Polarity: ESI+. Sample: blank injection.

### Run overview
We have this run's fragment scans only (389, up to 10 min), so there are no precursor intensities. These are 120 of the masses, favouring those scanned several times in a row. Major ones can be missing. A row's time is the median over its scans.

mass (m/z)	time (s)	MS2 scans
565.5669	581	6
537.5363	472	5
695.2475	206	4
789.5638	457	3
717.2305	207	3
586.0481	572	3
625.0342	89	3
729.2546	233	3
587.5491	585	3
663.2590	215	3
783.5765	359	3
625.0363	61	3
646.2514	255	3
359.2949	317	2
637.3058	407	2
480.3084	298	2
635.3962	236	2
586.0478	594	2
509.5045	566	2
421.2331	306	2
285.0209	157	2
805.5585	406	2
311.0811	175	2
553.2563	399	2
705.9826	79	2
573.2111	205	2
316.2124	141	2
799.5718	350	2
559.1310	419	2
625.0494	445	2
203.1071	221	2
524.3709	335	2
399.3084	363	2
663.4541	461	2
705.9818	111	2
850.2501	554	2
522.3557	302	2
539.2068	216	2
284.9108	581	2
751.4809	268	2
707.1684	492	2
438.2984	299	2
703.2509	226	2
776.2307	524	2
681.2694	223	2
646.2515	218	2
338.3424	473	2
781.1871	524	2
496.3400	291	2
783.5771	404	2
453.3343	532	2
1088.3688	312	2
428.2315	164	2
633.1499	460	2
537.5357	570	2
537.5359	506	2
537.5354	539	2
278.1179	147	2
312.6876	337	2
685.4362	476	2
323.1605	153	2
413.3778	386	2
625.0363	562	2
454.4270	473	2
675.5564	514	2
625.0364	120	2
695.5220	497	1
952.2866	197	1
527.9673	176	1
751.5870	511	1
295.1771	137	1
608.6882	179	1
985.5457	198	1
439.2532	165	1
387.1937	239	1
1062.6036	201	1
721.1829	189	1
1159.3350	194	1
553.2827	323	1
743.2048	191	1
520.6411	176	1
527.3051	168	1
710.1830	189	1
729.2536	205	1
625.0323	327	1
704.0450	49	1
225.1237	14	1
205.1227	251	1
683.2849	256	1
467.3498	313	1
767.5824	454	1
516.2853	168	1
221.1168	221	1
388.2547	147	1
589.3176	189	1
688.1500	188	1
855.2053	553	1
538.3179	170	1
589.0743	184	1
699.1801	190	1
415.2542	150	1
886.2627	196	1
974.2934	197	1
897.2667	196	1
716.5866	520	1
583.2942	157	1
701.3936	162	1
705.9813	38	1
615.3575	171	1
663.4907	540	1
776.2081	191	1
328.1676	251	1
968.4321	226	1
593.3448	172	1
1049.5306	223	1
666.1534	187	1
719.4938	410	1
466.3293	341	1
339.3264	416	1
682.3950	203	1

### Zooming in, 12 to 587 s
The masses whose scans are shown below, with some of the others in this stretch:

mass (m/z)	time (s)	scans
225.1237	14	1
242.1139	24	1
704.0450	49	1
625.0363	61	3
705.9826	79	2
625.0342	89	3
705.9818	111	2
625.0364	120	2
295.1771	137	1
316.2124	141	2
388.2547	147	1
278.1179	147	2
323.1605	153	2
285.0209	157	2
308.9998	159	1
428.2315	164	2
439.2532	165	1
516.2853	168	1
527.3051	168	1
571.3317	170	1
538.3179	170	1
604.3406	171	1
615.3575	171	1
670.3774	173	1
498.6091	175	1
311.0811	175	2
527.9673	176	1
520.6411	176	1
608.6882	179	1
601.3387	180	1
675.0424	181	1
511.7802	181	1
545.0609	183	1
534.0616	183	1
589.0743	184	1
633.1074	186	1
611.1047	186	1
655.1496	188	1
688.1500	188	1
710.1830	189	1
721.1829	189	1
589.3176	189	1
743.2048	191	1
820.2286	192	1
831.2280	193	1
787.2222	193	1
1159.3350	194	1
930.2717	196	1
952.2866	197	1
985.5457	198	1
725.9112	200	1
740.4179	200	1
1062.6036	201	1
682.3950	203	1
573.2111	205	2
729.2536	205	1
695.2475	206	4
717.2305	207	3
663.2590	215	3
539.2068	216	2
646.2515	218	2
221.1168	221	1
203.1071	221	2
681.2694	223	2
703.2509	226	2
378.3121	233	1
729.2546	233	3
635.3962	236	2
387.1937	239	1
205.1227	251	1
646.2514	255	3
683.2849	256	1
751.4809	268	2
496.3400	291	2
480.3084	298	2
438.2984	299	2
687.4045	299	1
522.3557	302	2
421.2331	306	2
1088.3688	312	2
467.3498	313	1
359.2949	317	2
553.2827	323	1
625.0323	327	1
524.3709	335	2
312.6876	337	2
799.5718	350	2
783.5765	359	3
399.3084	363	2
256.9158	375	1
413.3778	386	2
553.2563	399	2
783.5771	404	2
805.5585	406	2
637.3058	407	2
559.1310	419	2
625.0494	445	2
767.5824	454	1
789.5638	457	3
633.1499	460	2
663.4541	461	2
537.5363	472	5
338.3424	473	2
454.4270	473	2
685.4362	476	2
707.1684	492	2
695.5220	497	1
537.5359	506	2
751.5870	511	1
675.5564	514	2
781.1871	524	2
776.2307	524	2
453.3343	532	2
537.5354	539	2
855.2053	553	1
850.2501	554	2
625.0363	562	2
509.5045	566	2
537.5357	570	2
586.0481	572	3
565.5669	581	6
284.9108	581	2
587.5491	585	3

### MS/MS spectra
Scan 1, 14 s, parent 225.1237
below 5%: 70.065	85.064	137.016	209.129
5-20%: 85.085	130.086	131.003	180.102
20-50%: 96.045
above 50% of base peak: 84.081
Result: C11H17N2O3+; most likely C11H16N2O3 as [M+H]+. No structure assigned. (p = 0.81). Likely class: Carboxylic acids and derivatives.
Annotated peaks: 180.102 C10H14NO2+ (CH3NO lost); 130.086 C6H12NO2+ (C5H5NO lost); 96.045 C5H6NO+; 85.064 C5H9O+; 84.081 C5H10N+

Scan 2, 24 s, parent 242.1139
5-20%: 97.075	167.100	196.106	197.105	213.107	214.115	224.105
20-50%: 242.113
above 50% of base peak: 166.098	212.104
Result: C10H16N3O4+; most likely C10H15N3O4 as [M+H]+. No structure assigned. (p = 0.75).
Annotated peaks: 242.113 precursor; 212.104 C9H14N3O3+ (CH2O lost); 166.098 C8H12N3O+ (C2H4O3 lost)

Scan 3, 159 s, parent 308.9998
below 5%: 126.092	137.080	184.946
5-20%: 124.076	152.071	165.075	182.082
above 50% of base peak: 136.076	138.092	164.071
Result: Ranked ion formulas (unconfirmed): C10H15BrClN2O2+ 0.10.

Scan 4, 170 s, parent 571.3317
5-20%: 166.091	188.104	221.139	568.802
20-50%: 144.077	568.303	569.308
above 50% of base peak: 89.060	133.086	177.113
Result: Low-mass fragments fit 144.077 C5H10N3O2+, 133.086 C6H13O3+, 89.060 C4H9O2+. Often a marker: 133.086 (polyethylene glycol unit), 89.060 (polyethylene glycol unit); isomers are possible.

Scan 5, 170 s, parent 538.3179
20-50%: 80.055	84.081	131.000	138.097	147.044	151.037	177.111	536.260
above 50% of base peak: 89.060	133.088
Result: Low-mass fragments fit 89.060 C4H9O2+, 84.081 C5H10N+. Often a marker: 89.060 (polyethylene glycol unit), 84.081 (lysine or pipecolate immonium); isomers are possible.

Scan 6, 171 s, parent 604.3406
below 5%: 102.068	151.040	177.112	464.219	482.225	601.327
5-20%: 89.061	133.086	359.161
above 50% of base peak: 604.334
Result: Low-mass fragments fit 133.086 C6H13O3+. Often a marker: 133.086 (polyethylene glycol unit); isomers are possible.

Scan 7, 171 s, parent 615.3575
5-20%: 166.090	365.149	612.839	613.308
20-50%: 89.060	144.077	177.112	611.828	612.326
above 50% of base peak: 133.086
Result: Low-mass fragments fit 144.077 C5H10N3O2+, 133.086 C6H13O3+, 89.060 C4H9O2+. Often a marker: 133.086 (polyethylene glycol unit), 89.060 (polyethylene glycol unit); isomers are possible.

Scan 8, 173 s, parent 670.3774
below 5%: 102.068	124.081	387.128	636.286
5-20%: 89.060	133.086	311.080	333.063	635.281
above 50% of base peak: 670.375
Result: Low-mass fragments fit 133.086 C6H13O3+, 89.060 C4H9O2+. Often a marker: 133.086 (polyethylene glycol unit), 89.060 (polyethylene glycol unit); isomers are possible.

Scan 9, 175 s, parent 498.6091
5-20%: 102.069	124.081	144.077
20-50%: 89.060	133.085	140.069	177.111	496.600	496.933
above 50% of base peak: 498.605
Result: Low-mass fragments fit 144.077 C5H10N3O2+, 89.060 C4H9O2+. Often a marker: 89.060 (polyethylene glycol unit); isomers are possible.

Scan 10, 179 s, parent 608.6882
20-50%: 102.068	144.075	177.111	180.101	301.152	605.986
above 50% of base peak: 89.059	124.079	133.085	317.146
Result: Unassigned.

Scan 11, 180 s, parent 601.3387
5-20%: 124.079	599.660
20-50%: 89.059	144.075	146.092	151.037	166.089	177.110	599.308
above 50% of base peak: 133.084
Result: Not annotated.

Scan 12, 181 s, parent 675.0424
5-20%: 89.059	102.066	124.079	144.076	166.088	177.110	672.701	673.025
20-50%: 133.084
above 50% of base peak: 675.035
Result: Low-mass fragments fit 102.066 C3H8N3O+, 89.059 C4H9O2+. Often a marker: 89.059 (polyethylene glycol unit); isomers are possible.

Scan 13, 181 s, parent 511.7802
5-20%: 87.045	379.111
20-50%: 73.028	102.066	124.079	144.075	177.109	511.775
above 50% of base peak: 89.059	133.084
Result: Low-mass fragments fit 102.066 C3H8N3O+, 87.045 C4H7O2+, 73.028 C3H5O2+.

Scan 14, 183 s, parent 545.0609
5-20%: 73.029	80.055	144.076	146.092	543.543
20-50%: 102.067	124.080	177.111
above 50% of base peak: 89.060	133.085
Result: Low-mass fragments fit 89.060 C4H9O2+, 73.029 C3H5O2+. Often a marker: 89.060 (polyethylene glycol unit); isomers are possible.

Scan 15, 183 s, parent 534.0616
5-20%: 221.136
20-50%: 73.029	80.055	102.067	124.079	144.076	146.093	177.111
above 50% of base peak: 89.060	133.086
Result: Low-mass fragments fit 146.093 C5H12N3O2+, 89.060 C4H9O2+, 73.029 C3H5O2+. Often a marker: 89.060 (polyethylene glycol unit); isomers are possible.

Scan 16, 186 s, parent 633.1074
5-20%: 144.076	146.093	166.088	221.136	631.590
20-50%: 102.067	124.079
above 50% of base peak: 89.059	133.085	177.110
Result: Low-mass fragments fit 146.093 C5H12N3O2+, 102.067 C3H8N3O+.

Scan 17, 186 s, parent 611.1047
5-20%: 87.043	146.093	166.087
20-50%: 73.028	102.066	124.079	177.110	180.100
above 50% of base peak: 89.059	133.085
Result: Low-mass fragments fit 146.093 C5H12N3O2+, 102.066 C3H8N3O+.

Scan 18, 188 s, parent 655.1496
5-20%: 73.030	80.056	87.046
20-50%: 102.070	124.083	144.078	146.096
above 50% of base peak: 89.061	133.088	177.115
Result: Unassigned.

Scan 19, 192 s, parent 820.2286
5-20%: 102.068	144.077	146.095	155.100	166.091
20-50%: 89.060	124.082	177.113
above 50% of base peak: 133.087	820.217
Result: Low-mass fragments fit 144.077 C5H10N3O2+, 133.087 C6H13O3+, 89.060 C4H9O2+. Often a marker: 133.087 (polyethylene glycol unit), 89.060 (polyethylene glycol unit); isomers are possible.

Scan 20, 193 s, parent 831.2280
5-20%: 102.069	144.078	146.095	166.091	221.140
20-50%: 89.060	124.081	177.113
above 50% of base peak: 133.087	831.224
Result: Low-mass fragments fit 89.060 C4H9O2+. Often a marker: 89.060 (polyethylene glycol unit); isomers are possible.

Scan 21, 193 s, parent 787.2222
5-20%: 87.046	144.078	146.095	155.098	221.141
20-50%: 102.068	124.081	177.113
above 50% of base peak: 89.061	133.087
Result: Low-mass fragments fit 133.087 C6H13O3+. Often a marker: 133.087 (polyethylene glycol unit); isomers are possible.

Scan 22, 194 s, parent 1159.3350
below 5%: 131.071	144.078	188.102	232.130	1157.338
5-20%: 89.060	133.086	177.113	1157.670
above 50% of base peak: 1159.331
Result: Low-mass fragments fit 144.078 C5H10N3O2+, 133.086 C6H13O3+, 131.071 C6H11O3+, 89.060 C4H9O2+. Often a marker: 133.086 (polyethylene glycol unit), 89.060 (polyethylene glycol unit); isomers are possible.

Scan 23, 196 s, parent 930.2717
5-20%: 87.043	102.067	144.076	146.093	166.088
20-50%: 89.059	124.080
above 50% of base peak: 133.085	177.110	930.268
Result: Low-mass fragments fit 146.093 C5H12N3O2+, 102.067 C3H8N3O+.

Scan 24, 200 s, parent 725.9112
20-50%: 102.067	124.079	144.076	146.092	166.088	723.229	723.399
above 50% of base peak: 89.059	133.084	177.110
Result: Low-mass fragments fit 102.067 C3H8N3O+.

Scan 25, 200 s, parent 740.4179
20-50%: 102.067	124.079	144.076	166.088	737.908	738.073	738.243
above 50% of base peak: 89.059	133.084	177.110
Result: Low-mass fragments fit 102.067 C3H8N3O+.

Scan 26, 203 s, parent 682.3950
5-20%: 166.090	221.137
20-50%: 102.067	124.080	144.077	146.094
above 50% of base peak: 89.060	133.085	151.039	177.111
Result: Low-mass fragments fit 144.077 C5H10N3O2+, 89.060 C4H9O2+. Often a marker: 89.060 (polyethylene glycol unit); isomers are possible.

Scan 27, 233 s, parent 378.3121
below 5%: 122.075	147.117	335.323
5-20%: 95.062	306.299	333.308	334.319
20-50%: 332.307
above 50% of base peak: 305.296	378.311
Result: Mass differences fit CH2O2 to 332.307. Ranked ion formulas (unconfirmed): C22H40N3O2+ 0.90. Top candidate: [M+H]+ of C22H39N3O2. Assuming C22H40N3O2+: fragments: 332.307 C21H38N3+, 305.296 C20H37N2+, 147.117 C11H15+.

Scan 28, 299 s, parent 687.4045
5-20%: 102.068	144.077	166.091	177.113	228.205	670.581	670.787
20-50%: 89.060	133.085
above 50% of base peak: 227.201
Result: Low-mass fragments fit 144.077 C5H10N3O2+, 89.060 C4H9O2+. Often a marker: 89.060 (polyethylene glycol unit); isomers are possible.

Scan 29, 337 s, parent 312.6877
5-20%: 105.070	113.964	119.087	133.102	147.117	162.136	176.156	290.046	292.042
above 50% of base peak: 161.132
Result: Low-mass fragments fit 105.070 C8H9+.

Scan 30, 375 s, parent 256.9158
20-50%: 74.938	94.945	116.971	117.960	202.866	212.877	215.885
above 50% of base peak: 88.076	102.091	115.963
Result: Reads as inorganic or metal-containing ion. (p = 0.65)

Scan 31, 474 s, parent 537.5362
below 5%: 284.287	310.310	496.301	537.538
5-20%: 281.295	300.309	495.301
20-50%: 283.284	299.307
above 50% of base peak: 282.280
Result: Tentatively N-[2-(hexadecanoylamino)ethyl]hexadecanamide, CCCCCCCCCCCCCCCC(=O)NCCNC(=O)CCCCCCCCCCCCCCC or a related isomer (C34H68N2O2, [M+H]+). (p = 0.68). Likely class: Fatty Acyls.
Annotated peaks: 537.538 precursor; 299.307 C18H39N2O+; 282.280 C18H36NO+; 281.295 C18H37N2+

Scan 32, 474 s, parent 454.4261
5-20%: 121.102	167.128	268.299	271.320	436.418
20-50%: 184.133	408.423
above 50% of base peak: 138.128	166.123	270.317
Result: Tentatively 10-(octadecylamino)-10-oxodecanoic acid, CCCCCCCCCCCCCCCCCCNC(=O)CCCCCCCCC(=O)O or a related isomer (C28H55NO3, [M+H]+). (p = 0.69). Likely class: Fatty Acyls.
Annotated peaks: 270.317 C18H40N+; 184.133 C10H18NO2+; 166.123 C10H16NO+; 138.128 C9H16N+; 121.102 C9H13+

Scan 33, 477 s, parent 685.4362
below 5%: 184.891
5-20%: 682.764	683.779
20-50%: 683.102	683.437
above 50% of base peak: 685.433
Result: Composition C42H63NaO4P+; not identified further. This ion alone may not settle the call.

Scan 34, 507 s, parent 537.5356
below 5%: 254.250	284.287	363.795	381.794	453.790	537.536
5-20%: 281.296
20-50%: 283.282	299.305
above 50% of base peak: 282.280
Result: Tentatively N-[2-(hexadecanoylamino)ethyl]hexadecanamide, CCCCCCCCCCCCCCCC(=O)NCCNC(=O)CCCCCCCCCCCCCCC or a related isomer (C34H68N2O2, [M+H]+). (p = 0.67). Likely class: Fatty Acyls.
Annotated peaks: 537.536 precursor; 282.280 C18H36NO+; 281.296 C18H37N2+

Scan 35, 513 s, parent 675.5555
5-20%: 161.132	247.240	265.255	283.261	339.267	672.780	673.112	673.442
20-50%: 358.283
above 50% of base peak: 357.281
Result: C42H75O6+; most likely C42H74O6 as [M+H]+. No structure assigned. A better scan would help confirm this. (p = 0.74).
Annotated peaks: 357.281 C24H37O2+; 161.132 C12H17+
Chance of each structure for C42H74O6 [M+H]+: CCCCCCC(O)CCCCCCCCCCC(=O)OC1CCC2(C)C(CCC3C2CC(O)C2(C)C(C(C)CCC(=O)O)CCC32)C1 (in silico) (0.06); CCCCCCC(O)CCCCCCCCCCC(=O)OC1CCC2(C)C(C1)CC(O)C1C2CCC2(C)C(C(C)CCC(=O)O)CCC12 (in silico) (0.04); none of these (0.90)

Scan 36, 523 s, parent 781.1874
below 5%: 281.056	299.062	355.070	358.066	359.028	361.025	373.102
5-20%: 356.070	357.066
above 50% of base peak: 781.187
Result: Reads as siloxane background ion. A better scan would help confirm this. (p = 0.93)

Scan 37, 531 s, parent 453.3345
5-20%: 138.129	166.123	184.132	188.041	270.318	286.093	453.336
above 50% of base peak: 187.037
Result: Tentative composition C28H46NaO3+. This ion alone may not settle the call. (p = 0.70).
Annotated peaks: 453.336 precursor; 187.037 C9H8NaO3+

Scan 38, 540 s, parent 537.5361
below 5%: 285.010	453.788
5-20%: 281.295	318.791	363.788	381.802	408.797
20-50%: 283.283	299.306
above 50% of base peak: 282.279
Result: Tentatively N-[2-(hexadecanoylamino)ethyl]hexadecanamide, CCCCCCCCCCCCCCCC(=O)NCCNC(=O)CCCCCCCCCCCCCCC or a related isomer (C34H68N2O2, [M+H]+). (p = 0.65). Likely class: Fatty Acyls.
Annotated peaks: 299.306 C18H39N2O+; 282.279 C18H36NO+; 281.295 C18H37N2+

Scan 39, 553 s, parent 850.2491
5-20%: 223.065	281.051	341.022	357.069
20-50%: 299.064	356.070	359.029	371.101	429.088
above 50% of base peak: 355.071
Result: No annotation.

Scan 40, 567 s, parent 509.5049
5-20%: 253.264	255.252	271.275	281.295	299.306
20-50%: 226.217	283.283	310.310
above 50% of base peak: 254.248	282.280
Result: Tentatively N-[2-(tetradecanoylamino)ethyl]hexadecanamide, CCCCCCCCCCCCCCCC(=O)NCCNC(=O)CCCCCCCCCCCCC or a related isomer (C32H64N2O2, [M+H]+). (p = 0.50). Likely class: Fatty Acyls.
Annotated peaks: 310.310 C20H40NO+; 299.306 C18H39N2O+; 282.280 C18H36NO+; 281.295 C18H37N2+; 271.275 C16H35N2O+; 254.248 C16H32NO+; 253.264 C16H33N2+; 226.217 C14H28NO+

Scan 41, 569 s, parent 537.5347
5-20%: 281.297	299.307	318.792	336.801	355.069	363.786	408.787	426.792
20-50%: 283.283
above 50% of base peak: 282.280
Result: Tentatively N-[2-(hexadecanoylamino)ethyl]hexadecanamide, CCCCCCCCCCCCCCCC(=O)NCCNC(=O)CCCCCCCCCCCCCCC or a related isomer (C34H68N2O2, [M+H]+). (p = 0.65). Likely class: Fatty Acyls.
Annotated peaks: 299.307 C18H39N2O+; 282.280 C18H36NO+

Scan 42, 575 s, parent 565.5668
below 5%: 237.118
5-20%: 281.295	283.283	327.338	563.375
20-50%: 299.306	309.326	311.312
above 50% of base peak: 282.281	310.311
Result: Likely N-[2-(hexadecanoylamino)ethyl]octadecanamide, CCCCCCCCCCCCCCCCCC(=O)NCCNC(=O)CCCCCCCCCCCCCCC or a close isomer (C36H72N2O2, [M+H]+). (p = 0.73). Likely class: Fatty Acyls.
Annotated peaks: 327.338 C20H43N2O+; 310.311 C20H40NO+; 309.326 C20H41N2+; 299.306 C18H39N2O+; 282.281 C18H36NO+; 281.295 C18H37N2+

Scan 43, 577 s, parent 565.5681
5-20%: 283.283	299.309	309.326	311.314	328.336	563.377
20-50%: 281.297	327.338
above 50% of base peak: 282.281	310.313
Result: Tentative composition C36H73N2O2+. A better scan would help confirm this.

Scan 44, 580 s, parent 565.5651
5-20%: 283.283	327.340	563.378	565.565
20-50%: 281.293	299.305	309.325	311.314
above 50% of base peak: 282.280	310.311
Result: Tentatively N-[2-(hexadecanoylamino)ethyl]octadecanamide, CCCCCCCCCCCCCCCCCC(=O)NCCNC(=O)CCCCCCCCCCCCCCC or a related isomer (C36H72N2O2, [M+H]+). A better scan would help confirm this. (p = 0.50).
Annotated peaks: 565.565 precursor; 310.311 C20H40NO+; 282.280 C18H36NO+

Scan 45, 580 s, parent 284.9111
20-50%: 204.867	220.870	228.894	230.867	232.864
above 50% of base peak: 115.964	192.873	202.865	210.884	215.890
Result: Reads as inorganic or metal-containing ion. (p = 0.80)

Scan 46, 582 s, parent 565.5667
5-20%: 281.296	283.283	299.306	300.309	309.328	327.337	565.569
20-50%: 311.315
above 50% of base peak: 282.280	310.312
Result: Likely N-[2-(hexadecanoylamino)ethyl]octadecanamide, CCCCCCCCCCCCCCCCCC(=O)NCCNC(=O)CCCCCCCCCCCCCCC or a close isomer (C36H72N2O2, [M+H]+). (p = 0.73). Likely class: Fatty Acyls.
Annotated peaks: 565.569 precursor; 327.337 C20H43N2O+; 310.312 C20H40NO+; 309.328 C20H41N2+; 299.306 C18H39N2O+; 282.280 C18H36NO+; 281.296 C18H37N2+

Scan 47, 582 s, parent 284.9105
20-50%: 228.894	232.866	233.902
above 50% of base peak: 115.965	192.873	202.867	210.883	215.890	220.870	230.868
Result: Reads as inorganic or metal-containing ion. (p = 0.80)

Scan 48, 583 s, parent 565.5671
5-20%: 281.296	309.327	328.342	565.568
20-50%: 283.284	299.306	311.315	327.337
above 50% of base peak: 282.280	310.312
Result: Likely N-[2-(hexadecanoylamino)ethyl]octadecanamide, CCCCCCCCCCCCCCCCCC(=O)NCCNC(=O)CCCCCCCCCCCCCCC or a close isomer (C36H72N2O2, [M+H]+). (p = 0.73). Likely class: Fatty Acyls.
Annotated peaks: 565.568 precursor; 327.337 C20H43N2O+; 310.312 C20H40NO+; 309.327 C20H41N2+; 299.306 C18H39N2O+; 282.280 C18H36NO+; 281.296 C18H37N2+

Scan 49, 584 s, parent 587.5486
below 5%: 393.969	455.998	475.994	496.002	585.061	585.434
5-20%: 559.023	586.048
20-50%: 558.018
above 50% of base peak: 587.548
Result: Elutes with scan 42, and together they fit one molecule, C36H72N2O2, as [M+H]+ there and [M+Na]+ here. The ion is then C36H72N2NaO2+.

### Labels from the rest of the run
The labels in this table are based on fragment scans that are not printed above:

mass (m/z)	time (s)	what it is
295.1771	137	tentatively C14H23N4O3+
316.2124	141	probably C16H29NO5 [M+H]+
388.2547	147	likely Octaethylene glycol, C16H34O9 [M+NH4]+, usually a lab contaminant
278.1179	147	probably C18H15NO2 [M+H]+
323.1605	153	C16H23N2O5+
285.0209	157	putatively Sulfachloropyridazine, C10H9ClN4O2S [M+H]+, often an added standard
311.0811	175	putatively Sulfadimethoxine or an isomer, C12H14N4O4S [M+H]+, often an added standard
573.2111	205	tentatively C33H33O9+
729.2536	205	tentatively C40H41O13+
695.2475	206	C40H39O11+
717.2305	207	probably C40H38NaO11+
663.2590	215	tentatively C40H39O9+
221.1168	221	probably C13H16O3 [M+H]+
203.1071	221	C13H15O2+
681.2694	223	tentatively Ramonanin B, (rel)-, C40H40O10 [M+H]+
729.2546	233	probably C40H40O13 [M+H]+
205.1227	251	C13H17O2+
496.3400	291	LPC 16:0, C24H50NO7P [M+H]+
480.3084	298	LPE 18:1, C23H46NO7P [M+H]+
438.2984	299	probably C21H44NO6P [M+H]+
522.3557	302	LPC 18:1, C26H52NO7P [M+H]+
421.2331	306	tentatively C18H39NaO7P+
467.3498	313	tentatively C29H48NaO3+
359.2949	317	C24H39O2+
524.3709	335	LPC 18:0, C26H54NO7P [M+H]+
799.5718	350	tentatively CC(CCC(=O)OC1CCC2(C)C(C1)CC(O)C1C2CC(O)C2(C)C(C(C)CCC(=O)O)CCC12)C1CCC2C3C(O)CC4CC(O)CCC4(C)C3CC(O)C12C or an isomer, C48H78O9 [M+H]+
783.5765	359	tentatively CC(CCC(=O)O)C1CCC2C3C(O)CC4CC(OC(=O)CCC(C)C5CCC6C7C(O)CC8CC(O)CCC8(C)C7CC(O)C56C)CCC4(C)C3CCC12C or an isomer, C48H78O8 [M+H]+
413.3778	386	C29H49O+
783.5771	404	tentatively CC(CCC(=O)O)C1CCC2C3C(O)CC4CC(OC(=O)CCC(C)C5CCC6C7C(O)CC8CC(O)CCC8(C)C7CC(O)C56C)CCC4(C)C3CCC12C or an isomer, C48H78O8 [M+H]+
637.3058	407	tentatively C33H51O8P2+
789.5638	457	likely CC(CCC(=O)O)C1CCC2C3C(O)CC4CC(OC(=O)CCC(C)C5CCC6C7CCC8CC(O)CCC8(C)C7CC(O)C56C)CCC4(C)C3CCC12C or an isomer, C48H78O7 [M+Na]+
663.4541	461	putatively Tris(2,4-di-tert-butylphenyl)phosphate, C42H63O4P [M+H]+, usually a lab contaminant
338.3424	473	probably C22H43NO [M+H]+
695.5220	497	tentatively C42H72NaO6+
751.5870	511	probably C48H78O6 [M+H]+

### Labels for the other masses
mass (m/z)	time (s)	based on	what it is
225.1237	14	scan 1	probably C11H16N2O3 [M+H]+
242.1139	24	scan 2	probably C10H15N3O4 [M+H]+
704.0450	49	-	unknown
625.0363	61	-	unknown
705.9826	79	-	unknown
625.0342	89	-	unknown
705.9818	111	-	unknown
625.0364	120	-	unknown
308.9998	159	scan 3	unknown
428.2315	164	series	probably an ethoxylated polymer, one of a series with steps of C2H4O
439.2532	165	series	probably an ethoxylated polymer, one of a series with steps of C2H4O
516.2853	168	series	probably an ethoxylated polymer, one of a series with steps of C2H4O
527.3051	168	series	probably an ethoxylated polymer, one of a series with steps of C2H4O
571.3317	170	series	probably an ethoxylated polymer, one of a series with steps of C2H4O
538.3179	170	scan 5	unknown
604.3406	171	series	probably an ethoxylated polymer, one of a series with steps of C2H4O
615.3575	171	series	probably an ethoxylated polymer, one of a series with steps of C2H4O
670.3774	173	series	probably an ethoxylated polymer, one of a series with steps of C2H4O
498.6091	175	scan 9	unknown
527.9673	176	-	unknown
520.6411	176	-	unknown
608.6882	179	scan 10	unknown
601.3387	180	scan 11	unknown
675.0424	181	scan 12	unknown
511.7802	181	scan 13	unknown
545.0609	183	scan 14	unknown
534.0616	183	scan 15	unknown
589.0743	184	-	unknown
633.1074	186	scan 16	unknown
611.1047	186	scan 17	unknown
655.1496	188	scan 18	unknown
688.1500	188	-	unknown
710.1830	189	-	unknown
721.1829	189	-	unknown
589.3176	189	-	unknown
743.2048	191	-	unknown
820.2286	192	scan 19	unknown
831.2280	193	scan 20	unknown
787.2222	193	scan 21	unknown
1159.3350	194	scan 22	unknown
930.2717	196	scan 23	unknown
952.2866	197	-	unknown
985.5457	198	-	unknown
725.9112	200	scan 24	unknown
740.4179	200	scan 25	unknown
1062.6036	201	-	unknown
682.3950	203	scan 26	unknown
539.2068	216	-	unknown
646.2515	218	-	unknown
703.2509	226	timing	probably [M+Na]+ of the molecule that gives 681.2694 (tentatively Ramonanin B, (rel)-)
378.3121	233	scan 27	unknown
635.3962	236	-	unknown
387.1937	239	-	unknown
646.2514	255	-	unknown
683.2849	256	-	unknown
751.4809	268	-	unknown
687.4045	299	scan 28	unknown
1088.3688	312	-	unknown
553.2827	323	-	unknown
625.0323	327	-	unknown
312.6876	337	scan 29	unknown
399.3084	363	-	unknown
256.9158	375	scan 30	probably an inorganic or metal-containing ion
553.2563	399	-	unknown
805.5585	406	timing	probably [M+Na]+ of the molecule that gives 783.5771 (C48H78O8)
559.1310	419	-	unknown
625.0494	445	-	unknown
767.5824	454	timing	probably [M+H]+ of the molecule that gives 789.5638 (C48H78O7)
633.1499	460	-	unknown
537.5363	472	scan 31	tentatively N-[2-(hexadecanoylamino)ethyl]hexadecanamide or an isomer, C34H68N2O2 [M+H]+, usually a lab contaminant
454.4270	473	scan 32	tentatively 10-(octadecylamino)-10-oxodecanoic acid or an isomer, C28H55NO3 [M+H]+, usually a lab contaminant
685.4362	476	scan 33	probably C42H63NaO4P+
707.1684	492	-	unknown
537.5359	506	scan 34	tentatively N-[2-(hexadecanoylamino)ethyl]hexadecanamide or an isomer, C34H68N2O2 [M+H]+, usually a lab contaminant
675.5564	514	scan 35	probably C42H74O6 [M+H]+
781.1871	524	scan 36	probably a siloxane background ion
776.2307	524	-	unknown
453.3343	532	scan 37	tentatively C28H46NaO3+
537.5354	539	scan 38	tentatively N-[2-(hexadecanoylamino)ethyl]hexadecanamide or an isomer, C34H68N2O2 [M+H]+, usually a lab contaminant
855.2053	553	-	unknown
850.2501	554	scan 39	unknown
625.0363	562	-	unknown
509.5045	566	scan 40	tentatively N-[2-(tetradecanoylamino)ethyl]hexadecanamide or an isomer, C32H64N2O2 [M+H]+, usually a lab contaminant
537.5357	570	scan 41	tentatively N-[2-(hexadecanoylamino)ethyl]hexadecanamide or an isomer, C34H68N2O2 [M+H]+, usually a lab contaminant
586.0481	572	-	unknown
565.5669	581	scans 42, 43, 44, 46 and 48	likely N-[2-(hexadecanoylamino)ethyl]octadecanamide or an isomer, C36H72N2O2 [M+H]+, usually a lab contaminant
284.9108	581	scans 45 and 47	probably an inorganic or metal-containing ion
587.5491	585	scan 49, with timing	probably [M+Na]+ of the molecule that gives 565.5669 (likely N-[2-(hexadecanoylamino)ethyl]octadecanamide or an isomer), usually a lab contaminant

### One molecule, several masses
- At 223 s, 2 masses probably come from one molecule, tentatively Ramonanin B, (rel)- (C40H40O10): 681.2694 [M+H]+ and 703.2509 [M+Na]+.
- At 404 s, 2 masses probably come from one molecule, tentatively CC(CCC(=O)O)C1CCC2C3C(O)CC4CC(OC(=O)CCC(C)C5CCC6C7C(O)CC8CC(O)CCC8(C)C7CC(O)C56C)CCC4(C)C3CCC12C or an isomer (C48H78O8): 783.5771 [M+H]+ and 805.5585 [M+Na]+.
- At 457 s, 2 masses probably come from one molecule, likely CC(CCC(=O)O)C1CCC2C3C(O)CC4CC(OC(=O)CCC(C)C5CCC6C7CCC8CC(O)CCC8(C)C7CC(O)C56C)CCC4(C)C3CCC12C or an isomer (C48H78O7): 789.5638 [M+Na]+ and 767.5824 [M+H]+.
- At 581 s, 2 masses probably come from one molecule, likely N-[2-(hexadecanoylamino)ethyl]octadecanamide or an isomer (C36H72N2O2), usually a lab contaminant: 565.5669 [M+H]+ and 587.5491 [M+Na]+.